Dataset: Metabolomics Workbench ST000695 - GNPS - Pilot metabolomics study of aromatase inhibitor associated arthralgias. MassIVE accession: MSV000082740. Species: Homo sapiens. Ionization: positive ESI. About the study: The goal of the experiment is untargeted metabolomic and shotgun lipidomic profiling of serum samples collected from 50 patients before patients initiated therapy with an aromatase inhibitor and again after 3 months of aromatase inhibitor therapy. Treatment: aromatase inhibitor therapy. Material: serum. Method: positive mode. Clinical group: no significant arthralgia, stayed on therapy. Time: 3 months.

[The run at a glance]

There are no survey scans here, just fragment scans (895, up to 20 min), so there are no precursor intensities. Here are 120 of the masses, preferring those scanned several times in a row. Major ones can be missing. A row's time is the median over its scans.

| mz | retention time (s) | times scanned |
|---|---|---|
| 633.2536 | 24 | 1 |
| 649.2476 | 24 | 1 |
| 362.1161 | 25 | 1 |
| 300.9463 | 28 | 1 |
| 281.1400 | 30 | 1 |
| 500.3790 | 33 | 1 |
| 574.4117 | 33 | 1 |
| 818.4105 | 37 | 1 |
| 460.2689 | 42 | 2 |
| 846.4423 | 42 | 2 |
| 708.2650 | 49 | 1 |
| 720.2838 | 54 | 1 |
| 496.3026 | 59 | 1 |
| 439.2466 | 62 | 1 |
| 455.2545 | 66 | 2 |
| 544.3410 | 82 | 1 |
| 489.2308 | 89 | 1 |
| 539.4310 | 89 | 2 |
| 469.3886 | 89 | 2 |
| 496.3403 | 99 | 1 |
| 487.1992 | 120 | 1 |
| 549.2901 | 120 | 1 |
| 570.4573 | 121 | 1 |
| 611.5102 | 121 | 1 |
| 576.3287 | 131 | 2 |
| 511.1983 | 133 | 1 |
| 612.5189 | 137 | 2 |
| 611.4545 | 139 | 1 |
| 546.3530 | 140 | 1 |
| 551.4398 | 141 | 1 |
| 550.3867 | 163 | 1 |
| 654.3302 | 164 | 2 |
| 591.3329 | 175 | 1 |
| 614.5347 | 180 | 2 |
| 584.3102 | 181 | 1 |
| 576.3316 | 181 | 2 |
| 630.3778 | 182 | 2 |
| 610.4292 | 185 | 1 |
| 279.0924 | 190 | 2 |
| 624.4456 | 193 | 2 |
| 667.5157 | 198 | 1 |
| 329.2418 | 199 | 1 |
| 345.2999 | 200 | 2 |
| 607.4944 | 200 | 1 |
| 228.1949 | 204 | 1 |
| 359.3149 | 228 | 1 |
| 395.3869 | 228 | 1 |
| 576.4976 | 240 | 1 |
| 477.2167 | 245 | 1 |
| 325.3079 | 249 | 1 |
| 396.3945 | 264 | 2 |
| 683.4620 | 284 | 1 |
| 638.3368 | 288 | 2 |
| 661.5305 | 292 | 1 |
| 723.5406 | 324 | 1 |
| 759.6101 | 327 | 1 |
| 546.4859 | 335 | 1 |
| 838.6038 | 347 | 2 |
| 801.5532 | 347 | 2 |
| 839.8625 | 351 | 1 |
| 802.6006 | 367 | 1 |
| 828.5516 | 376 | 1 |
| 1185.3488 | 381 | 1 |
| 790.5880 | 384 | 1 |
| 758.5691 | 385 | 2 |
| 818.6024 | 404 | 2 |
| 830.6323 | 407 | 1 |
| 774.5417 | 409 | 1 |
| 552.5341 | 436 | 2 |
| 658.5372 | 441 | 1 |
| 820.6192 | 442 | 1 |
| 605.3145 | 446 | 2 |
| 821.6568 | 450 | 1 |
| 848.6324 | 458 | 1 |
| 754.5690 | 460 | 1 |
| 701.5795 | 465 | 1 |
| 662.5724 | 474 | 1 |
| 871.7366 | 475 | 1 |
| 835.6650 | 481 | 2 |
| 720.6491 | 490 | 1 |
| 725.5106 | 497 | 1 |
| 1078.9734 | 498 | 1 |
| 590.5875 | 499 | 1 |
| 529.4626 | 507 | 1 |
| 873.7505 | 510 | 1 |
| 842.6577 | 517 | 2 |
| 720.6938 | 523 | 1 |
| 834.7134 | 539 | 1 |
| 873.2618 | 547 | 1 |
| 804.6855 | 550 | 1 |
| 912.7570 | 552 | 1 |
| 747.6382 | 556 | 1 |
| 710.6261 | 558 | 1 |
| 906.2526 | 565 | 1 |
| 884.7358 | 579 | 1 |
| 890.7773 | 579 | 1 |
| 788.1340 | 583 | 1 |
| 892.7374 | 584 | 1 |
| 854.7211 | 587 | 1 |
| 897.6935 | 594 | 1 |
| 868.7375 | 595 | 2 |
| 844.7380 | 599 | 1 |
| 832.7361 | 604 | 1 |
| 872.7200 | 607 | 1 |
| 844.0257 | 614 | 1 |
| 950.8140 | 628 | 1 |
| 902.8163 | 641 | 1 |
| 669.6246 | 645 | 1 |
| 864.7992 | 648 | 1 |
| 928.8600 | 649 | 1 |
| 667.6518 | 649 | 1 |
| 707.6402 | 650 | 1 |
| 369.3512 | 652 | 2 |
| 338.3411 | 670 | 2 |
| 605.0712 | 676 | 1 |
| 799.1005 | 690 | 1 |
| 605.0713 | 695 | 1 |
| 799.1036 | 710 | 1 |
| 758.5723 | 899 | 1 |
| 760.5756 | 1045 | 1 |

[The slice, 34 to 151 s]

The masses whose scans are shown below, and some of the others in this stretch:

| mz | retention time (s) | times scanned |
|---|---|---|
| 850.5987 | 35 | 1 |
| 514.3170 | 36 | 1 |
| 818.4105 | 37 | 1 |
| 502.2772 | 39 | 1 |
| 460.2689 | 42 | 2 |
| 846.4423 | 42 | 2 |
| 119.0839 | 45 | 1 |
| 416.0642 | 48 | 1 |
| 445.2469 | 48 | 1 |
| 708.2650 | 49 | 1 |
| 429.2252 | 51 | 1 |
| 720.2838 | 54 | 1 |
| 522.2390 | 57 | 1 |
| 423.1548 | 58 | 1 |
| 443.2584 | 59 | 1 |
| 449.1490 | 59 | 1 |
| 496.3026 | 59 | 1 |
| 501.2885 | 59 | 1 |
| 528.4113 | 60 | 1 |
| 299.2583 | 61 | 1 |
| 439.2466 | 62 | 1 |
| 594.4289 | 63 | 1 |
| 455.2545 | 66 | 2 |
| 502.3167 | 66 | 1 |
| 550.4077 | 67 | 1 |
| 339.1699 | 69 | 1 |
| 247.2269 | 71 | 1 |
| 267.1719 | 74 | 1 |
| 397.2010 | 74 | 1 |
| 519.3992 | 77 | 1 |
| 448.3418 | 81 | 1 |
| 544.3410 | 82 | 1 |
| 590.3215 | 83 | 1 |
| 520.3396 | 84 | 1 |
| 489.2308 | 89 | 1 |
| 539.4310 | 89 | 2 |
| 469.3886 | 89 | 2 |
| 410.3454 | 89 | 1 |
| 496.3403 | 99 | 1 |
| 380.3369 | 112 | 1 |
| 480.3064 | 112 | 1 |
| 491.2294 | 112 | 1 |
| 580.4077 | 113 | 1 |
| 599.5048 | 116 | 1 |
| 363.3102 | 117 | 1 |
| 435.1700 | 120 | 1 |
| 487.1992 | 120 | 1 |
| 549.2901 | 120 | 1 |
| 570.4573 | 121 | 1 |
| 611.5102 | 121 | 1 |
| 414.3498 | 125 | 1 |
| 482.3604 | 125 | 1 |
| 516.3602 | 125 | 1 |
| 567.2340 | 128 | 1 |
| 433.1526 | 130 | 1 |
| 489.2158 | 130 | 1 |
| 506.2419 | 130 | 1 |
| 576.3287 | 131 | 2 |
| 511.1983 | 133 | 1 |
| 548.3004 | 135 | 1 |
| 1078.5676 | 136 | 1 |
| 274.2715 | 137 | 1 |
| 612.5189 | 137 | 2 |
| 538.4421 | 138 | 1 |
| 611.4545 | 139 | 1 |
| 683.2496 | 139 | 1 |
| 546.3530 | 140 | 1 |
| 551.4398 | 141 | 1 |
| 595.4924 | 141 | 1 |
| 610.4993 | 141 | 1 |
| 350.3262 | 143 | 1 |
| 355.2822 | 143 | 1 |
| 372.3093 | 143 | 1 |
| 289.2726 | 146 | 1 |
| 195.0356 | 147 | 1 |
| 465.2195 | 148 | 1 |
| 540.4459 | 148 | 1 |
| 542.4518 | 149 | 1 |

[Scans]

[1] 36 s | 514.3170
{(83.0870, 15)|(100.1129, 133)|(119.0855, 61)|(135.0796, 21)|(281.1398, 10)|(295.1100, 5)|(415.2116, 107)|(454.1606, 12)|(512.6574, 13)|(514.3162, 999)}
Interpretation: Low-mass fragments fit 119.0855 C9H11+, 100.1129 C6H14N+. Tentative formulas, best first: C30H44NO6+, score 0.28.

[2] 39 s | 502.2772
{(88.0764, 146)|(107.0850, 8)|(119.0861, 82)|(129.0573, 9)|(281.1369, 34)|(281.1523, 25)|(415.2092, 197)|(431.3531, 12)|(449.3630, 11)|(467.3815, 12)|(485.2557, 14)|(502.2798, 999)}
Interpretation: Low-mass fragments fit 119.0861 C9H11+, 88.0764 C4H10NO+. Tentative formulas, best first: C26H41NNaO7+, score 0.30.

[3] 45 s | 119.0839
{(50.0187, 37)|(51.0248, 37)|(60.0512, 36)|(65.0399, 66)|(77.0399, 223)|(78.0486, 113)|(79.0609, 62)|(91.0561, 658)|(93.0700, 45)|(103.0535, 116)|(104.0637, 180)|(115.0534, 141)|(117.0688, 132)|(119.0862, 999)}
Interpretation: Low-mass fragments fit 93.0700 C7H9+.

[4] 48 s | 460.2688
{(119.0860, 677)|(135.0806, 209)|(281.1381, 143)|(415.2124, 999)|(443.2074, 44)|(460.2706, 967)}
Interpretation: Best ion formula, uncertain: C26H38NO6+.
Peak formulas, by exact mass:
119.0860 = C9H11+
135.0806 = C9H11O+
281.1381 = C15H21O5+ (C11H17NO lost)
415.2124 = C24H31O6+ (C2H7N lost)
460.2706 = C26H38NO6+ precursor

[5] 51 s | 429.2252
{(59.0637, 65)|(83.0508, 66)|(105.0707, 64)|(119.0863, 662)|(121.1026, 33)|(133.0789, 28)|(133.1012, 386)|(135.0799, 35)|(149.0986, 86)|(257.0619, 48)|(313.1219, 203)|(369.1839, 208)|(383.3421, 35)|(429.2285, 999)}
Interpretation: C25H33O6+; most likely C25H32O6 as [M+H]+. No structure assigned.
Candidates for C25H32O6 [M+H]+, with the chance of each:
Cc1ccc(C2OC3COC(c4ccc(C(C)C)cc4)OC3C(C(O)CO)O2)cc1C: 0.12
Cc1ccc(C2OCC3OC(c4ccc(C(C)C)cc4)OC(C(O)CO)C3O2)cc1C: 0.06
none of these: 0.82
Peak formulas, by exact mass:
105.0707 = C8H9+
119.0863 = C9H11+
121.1026 = C9H13+
133.1012 = C10H13+
135.0799 = C9H11O+
313.1219 = C22H17O2+
429.2285 = C25H33O6+ precursor

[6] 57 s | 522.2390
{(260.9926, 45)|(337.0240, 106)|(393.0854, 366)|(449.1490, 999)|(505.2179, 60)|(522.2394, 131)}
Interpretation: Tentative formulas, best first: C23H40NO10S+, score 0.09.

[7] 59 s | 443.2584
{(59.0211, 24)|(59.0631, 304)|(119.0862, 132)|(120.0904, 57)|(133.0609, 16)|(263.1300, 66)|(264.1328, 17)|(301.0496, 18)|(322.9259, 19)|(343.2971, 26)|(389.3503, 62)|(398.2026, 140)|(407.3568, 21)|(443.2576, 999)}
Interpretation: Losses from the precursor: C2H7N to 398.2026. Low-mass fragments fit 119.0862 C9H11+.

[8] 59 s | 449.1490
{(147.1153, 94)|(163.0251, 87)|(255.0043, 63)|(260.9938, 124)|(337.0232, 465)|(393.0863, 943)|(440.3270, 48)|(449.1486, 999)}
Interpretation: Best ion formula, uncertain: C19H31O8P2+.
Candidates for C19H30O8P2 [M+H]+, with the chance of each:
CC(C)(C)c1ccc(OP2(=O)OCC3(COP(=O)(O)OC3)CO2)c(C(C)(C)C)c1: 0.51
none of these: 0.49
Peak formulas, by exact mass:
260.9938 = C5H11O8P2+ (C14H20 lost)
337.0232 = C11H15O8P2+ (C8H16 lost)
393.0863 = C15H23O8P2+ (C4H8 lost)
449.1486 = C19H31O8P2+ precursor

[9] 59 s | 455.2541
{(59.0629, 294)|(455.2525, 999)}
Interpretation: The ion is C26H35N2O5+. This ion alone may not settle the call.

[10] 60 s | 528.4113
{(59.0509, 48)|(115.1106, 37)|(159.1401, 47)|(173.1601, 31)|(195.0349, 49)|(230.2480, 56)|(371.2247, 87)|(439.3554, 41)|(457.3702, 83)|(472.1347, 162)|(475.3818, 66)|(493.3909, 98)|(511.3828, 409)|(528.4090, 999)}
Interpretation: Best ion formula, uncertain: C26H58NO9+. A better scan would help confirm this.

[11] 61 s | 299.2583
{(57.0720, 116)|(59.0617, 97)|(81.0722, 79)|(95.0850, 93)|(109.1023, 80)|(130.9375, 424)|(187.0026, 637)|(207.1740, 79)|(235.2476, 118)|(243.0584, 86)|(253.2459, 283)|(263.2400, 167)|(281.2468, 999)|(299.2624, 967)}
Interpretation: Low-mass fragments fit 109.1023 C8H13+.

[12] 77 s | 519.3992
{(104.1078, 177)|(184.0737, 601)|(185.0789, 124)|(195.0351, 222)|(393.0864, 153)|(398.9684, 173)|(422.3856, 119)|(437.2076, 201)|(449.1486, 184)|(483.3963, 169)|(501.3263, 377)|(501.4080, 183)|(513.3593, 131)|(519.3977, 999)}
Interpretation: Low-mass fragments fit 104.1078 C5H14NO+. Often a marker: 104.1078 (choline); isomers are possible.

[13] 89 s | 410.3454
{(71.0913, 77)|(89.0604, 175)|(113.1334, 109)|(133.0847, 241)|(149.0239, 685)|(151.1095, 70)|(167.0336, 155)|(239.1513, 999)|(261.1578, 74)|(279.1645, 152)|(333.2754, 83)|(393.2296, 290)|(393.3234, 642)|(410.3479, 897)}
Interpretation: Low-mass fragments fit 113.1334 C8H17+, 89.0604 C4H9O2+. Often a marker: 89.0604 (polyethylene glycol unit); isomers are possible.

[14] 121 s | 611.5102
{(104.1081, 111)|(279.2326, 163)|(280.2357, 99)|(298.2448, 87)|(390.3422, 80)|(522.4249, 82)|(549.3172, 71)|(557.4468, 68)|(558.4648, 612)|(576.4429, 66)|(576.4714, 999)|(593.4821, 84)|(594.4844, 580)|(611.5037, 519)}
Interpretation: Best ion formula, uncertain: C34H67N4O5+.
Peak formulas, by exact mass:
104.1081 = C5H14NO+
279.2326 = C18H31O2+
522.4249 = C30H56N3O4+ (C4H11NO lost)
558.4648 = C34H60N3O3+ (2 H2O + NH3 lost)
576.4714 = C34H62N3O4+ (H2O + NH3 lost)
594.4844 = C34H64N3O5+ (NH3 lost)

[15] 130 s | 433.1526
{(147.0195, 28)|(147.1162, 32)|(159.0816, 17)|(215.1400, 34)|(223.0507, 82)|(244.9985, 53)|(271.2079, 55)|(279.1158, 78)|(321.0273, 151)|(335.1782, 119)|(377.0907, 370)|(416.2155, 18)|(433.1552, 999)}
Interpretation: Losses from the precursor: C4H8 to 377.0907, H3PO4 to 335.1782. Tentative formulas, best first: C24H27NaO4P+, score 0.09.

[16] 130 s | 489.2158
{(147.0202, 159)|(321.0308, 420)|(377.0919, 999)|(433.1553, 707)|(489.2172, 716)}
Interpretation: Best ion formula, uncertain: C23H39O7P2+. This ion alone may not settle the call.
Peak formulas, by exact mass:
147.0202 = C5H8O3P+
321.0308 = C11H15O7P2+ (C12H24 lost)
377.0919 = C15H23O7P2+ (C8H16 lost)
433.1553 = C19H31O7P2+ (C4H8 lost)
489.2172 = C23H39O7P2+ precursor

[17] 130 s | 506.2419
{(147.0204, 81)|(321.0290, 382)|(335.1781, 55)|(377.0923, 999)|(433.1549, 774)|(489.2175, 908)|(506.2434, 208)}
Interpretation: C23H42NO7P2+; most likely C23H38O7P2 as [M+NH4]+. No structure assigned.
Candidates for C23H38O7P2 [M+NH4]+, with the chance of each:
CC(C)(C)c1cc(C(C)(C)C)c(OP2OCC3(CO2)COP(=O)(O)OC3)c(C(C)(C)C)c1 (in silico): 0.18
none of these: 0.82
Peak formulas, by exact mass:
147.0204 = C5H8O3P+
321.0290 = C11H15O7P2+ (C12H27N lost)
335.1781 = C19H28O3P+
377.0923 = C15H23O7P2+ (C8H19N lost)
433.1549 = C19H31O7P2+ (C4H11N lost)
489.2175 = C23H39O7P2+ (NH3 lost)
506.2434 = C23H42NO7P2+ precursor

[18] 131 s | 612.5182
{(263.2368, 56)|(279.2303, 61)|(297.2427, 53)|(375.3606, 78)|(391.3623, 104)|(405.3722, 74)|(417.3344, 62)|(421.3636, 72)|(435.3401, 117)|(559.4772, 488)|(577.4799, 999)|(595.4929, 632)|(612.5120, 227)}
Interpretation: C36H70NO6+; most likely C36H66O6 as [M+NH4]+. No structure assigned.
Peak formulas, by exact mass:
263.2368 = C18H31O+
297.2427 = C18H33O3+
375.3606 = C26H47O+
405.3722 = C27H49O2+
559.4772 = C36H63O4+ (2 H2O + NH3 lost)
577.4799 = C36H65O5+ (H2O + NH3 lost)
595.4929 = C36H67O6+ (NH3 lost)

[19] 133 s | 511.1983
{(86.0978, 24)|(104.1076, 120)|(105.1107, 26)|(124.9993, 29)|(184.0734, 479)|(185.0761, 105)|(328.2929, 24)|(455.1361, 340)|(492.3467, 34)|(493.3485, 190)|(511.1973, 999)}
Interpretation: Elutes with scan 17, and the two masses fit one molecule, C23H38O7P2, as [M+NH4]+ there and [M+Na]+ here. Going by this scan only: Losses from the precursor: C4H8 to 455.1361. Low-mass fragments fit 104.1076 C5H14NO+. Often a marker: 104.1076 (choline); isomers are possible.

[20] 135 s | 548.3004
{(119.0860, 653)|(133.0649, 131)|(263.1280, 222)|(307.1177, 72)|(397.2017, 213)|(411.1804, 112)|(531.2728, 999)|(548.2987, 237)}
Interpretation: C33H42NO6+; most likely C33H38O6 as [M+NH4]+. No structure assigned.
Peak formulas, by exact mass:
119.0860 = C9H11+
133.0649 = C9H9O+
263.1280 = C15H19O4+
307.1177 = C16H19O6+
397.2017 = C24H29O5+ (C9H13NO lost)
411.1804 = C24H27O6+ (C9H15N lost)
531.2728 = C33H39O6+ (NH3 lost)
548.2987 = C33H42NO6+ precursor

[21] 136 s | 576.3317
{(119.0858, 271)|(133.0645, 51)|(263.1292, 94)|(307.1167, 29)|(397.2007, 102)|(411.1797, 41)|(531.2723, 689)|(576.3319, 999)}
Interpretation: Low-mass fragments fit 119.0858 C9H11+. Tentative formulas, best first: C35H46NO6+, score 0.26; C28H51NO9P+, score 0.16.

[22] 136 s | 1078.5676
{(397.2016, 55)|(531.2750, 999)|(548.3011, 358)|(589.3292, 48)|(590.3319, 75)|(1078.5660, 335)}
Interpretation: Comes out with scan 20, and together they fit one molecule, C33H38O6, as [M+NH4]+ there and [2M+NH4]+ here. That would make the ion C66H80NO12+.

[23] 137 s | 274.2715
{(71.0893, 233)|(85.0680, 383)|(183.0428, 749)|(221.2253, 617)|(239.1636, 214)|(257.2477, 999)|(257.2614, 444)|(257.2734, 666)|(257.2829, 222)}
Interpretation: Best ion formula, uncertain: C16H36NO2+. A better scan would help confirm this.

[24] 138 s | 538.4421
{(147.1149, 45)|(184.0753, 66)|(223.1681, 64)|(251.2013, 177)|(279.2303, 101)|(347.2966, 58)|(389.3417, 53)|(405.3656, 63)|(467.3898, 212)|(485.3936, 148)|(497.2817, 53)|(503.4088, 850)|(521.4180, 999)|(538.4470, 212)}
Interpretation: Losses from the precursor: NH3 to 521.4180, H2O + NH3 to 503.4088. Tentative formulas, best first: C30H61NNaO5+, score 0.09.

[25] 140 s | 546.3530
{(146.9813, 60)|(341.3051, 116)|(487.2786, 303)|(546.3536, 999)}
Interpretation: Likely the lipid LPC 18:0 (C26H54NO7P, [M+Na]+).
Peak formulas, by exact mass:
146.9813 = C2H5NaO4P+
341.3051 = C21H41O3+
487.2786 = C23H45NaO7P+ (C3H9N lost)
546.3536 = C26H54NNaO7P+ precursor

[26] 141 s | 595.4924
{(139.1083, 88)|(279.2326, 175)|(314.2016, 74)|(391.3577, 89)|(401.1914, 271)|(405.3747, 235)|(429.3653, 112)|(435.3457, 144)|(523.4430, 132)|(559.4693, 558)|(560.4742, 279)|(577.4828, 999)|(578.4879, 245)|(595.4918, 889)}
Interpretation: Elutes with scan 18, and the two masses fit one molecule, C36H66O6, as [M+NH4]+ there and [M+H]+ here. So this ion is probably C36H67O6+.

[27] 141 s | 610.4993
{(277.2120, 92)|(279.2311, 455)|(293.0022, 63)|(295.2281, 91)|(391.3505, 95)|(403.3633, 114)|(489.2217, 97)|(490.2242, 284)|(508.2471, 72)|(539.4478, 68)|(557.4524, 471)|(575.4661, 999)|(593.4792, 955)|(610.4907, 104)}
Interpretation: Best ion formula, uncertain: C36H68NO6+. A better scan would help confirm this.
Peak formulas, by exact mass:
279.2311 = C18H31O2+
295.2281 = C18H31O3+
539.4478 = C36H59O3+
575.4661 = C36H63O5+ (H2O + NH3 lost)
593.4792 = C36H65O6+ (NH3 lost)

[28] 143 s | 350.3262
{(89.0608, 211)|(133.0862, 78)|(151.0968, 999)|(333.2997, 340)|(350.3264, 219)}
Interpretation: [M+NH4]+ of C19H40O4; a weak lead is 2-[2-(2-tridecoxyethoxy)ethoxy]ethanol, CCCCCCCCCCCCCOCCOCCOCCO or something close to it.
Peak formulas, by exact mass:
151.0968 = C6H15O4+ (C13H29N lost)
333.2997 = C19H41O4+ (NH3 lost)
350.3264 = C19H44NO4+ precursor

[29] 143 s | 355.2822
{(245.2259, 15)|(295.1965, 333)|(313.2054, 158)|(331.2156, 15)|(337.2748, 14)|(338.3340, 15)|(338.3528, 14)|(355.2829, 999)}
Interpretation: Appears at about the same time as scan 28, and the two masses fit one molecule, C19H40O4, as [M+NH4]+ there and [M+Na]+ here. So this ion is probably C19H40NaO4+.

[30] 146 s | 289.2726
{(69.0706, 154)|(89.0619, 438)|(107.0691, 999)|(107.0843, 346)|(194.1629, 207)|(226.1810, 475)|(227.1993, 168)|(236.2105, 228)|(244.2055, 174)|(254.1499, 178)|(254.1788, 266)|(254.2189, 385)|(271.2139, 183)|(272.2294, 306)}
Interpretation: Low-mass fragments fit 69.0706 C5H9+.

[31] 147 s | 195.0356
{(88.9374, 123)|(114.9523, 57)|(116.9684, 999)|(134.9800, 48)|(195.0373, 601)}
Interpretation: Likely inorganic or metal-containing ion.

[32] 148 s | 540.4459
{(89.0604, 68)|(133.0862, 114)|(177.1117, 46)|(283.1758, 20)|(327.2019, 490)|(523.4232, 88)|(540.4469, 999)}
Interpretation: C28H62NO8+; most likely C28H58O8 as [M+NH4]+. No structure assigned.
Candidates for C28H58O8 [M+NH4]+, with the chance of each:
CCCCCCCCCCCCCCOCCOCCOCCOCCOCCOCCOCCO: 0.26
CCCCCCCCCCCCC(C)OCCOCCOCCOCCOCCOCCOCCO (in silico): 0.06
none of these: 0.68
Peak formulas, by exact mass:
283.1758 = C12H27O7+
327.2019 = C14H31O8+
523.4232 = C28H59O8+ (NH3 lost)
540.4469 = C28H62NO8+ precursor

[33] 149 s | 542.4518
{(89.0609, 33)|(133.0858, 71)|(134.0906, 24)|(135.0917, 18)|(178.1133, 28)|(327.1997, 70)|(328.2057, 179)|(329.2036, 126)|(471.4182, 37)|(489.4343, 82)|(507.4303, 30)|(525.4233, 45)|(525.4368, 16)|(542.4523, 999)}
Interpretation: Best ion formula, uncertain: C28H62NO8+. The selected precursor is its M+2 isotope peak.

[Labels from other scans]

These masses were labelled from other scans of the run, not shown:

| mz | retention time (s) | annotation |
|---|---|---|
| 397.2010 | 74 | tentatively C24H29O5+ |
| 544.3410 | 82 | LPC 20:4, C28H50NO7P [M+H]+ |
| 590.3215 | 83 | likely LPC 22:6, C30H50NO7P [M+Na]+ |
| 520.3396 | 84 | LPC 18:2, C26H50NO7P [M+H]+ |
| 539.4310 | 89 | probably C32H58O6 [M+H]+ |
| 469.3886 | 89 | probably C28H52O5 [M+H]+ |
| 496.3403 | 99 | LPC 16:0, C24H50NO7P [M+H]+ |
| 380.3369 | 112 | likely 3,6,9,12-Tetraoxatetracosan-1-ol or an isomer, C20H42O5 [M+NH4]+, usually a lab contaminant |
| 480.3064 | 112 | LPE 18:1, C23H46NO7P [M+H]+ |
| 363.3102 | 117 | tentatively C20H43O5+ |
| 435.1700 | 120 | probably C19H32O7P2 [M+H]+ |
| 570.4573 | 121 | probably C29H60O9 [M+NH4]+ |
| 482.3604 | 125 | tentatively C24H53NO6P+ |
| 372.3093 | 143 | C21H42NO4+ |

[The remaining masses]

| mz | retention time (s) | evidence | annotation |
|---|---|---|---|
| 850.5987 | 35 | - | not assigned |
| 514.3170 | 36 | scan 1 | not assigned |
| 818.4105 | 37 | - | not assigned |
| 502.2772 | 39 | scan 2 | not assigned |
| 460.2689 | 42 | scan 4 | tentatively C26H38NO6+ |
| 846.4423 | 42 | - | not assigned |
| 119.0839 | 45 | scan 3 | not assigned |
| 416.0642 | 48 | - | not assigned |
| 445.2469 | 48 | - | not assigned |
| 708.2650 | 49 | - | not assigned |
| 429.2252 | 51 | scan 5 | probably C25H32O6 [M+H]+ |
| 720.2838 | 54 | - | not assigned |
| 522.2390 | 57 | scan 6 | not assigned |
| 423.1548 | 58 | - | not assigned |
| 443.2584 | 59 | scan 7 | not assigned |
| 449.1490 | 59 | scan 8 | tentatively C19H31O8P2+ |
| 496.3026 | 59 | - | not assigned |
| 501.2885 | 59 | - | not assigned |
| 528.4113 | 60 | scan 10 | tentatively C26H58NO9+ |
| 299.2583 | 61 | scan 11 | not assigned |
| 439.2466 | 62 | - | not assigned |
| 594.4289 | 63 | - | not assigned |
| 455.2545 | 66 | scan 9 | probably C26H35N2O5+ |
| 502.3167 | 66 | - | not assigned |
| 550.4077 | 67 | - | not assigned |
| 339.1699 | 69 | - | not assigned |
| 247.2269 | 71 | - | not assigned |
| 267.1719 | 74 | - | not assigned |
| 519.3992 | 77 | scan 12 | not assigned |
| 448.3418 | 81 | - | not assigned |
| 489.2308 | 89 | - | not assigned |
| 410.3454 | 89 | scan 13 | not assigned |
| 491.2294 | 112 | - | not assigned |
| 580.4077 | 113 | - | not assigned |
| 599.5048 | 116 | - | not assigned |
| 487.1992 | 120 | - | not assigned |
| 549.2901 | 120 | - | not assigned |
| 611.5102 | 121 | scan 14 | tentatively C34H67N4O5+ |
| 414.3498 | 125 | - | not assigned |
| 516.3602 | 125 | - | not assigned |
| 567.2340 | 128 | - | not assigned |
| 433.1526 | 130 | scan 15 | not assigned |
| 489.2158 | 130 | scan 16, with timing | probably [M+H]+ of the molecule that gives 506.2419 (C23H38O7P2) |
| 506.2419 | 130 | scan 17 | probably C23H38O7P2 [M+NH4]+ |
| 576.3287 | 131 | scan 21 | not assigned |
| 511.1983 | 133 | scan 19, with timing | probably [M+Na]+ of the molecule that gives 506.2419 (C23H38O7P2) |
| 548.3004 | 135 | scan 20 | probably C33H38O6 [M+NH4]+ |
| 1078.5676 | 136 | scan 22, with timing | probably [2M+NH4]+ of the molecule that gives 548.3004 (C33H38O6) |
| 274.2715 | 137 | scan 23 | tentatively C16H36NO2+ |
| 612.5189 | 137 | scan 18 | probably C36H66O6 [M+NH4]+ |
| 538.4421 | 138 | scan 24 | not assigned |
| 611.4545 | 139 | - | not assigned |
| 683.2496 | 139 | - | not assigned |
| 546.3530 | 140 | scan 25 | likely LPC 18:0, C26H54NO7P [M+Na]+ |
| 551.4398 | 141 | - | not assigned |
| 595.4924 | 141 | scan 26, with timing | probably [M+H]+ of the molecule that gives 612.5189 (C36H66O6) |
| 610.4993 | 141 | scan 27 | tentatively C36H68NO6+ |
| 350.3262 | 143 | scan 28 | tentatively 2-[2-(2-tridecoxyethoxy)ethoxy]ethanol or an isomer, C19H40O4 [M+NH4]+, usually a lab contaminant |
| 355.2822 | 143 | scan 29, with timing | probably [M+Na]+ of the molecule that gives 350.3262 (tentatively 2-[2-(2-tridecoxyethoxy)ethoxy]ethanol or an isomer), usually a lab contaminant |
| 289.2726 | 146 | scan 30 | not assigned |
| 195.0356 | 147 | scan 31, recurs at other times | probably an inorganic or metal-containing ion (perhaps background, or a peak's tail) |
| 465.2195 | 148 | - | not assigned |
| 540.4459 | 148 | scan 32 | probably C28H58O8 [M+NH4]+ |
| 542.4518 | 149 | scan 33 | perhaps an isotope peak of C28H62NO8+ |

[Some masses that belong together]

- At 130 s, 3 masses probably come from one molecule, C23H38O7P2: 506.2419 [M+NH4]+, 489.2158 [M+H]+ and 511.1983 [M+Na]+.
- At 135 s, 2 masses probably come from one molecule, C33H38O6: 548.3004 [M+NH4]+ and 1078.5676 [2M+NH4]+.
- At 137 s, 2 masses probably come from one molecule, C36H66O6: 612.5189 [M+NH4]+ and 595.4924 [M+H]+.
- At 143 s, 2 masses probably come from one molecule, tentatively 2-[2-(2-tridecoxyethoxy)ethoxy]ethanol or an isomer (C19H40O4), usually a lab contaminant: 350.3262 [M+NH4]+ and 355.2822 [M+Na]+.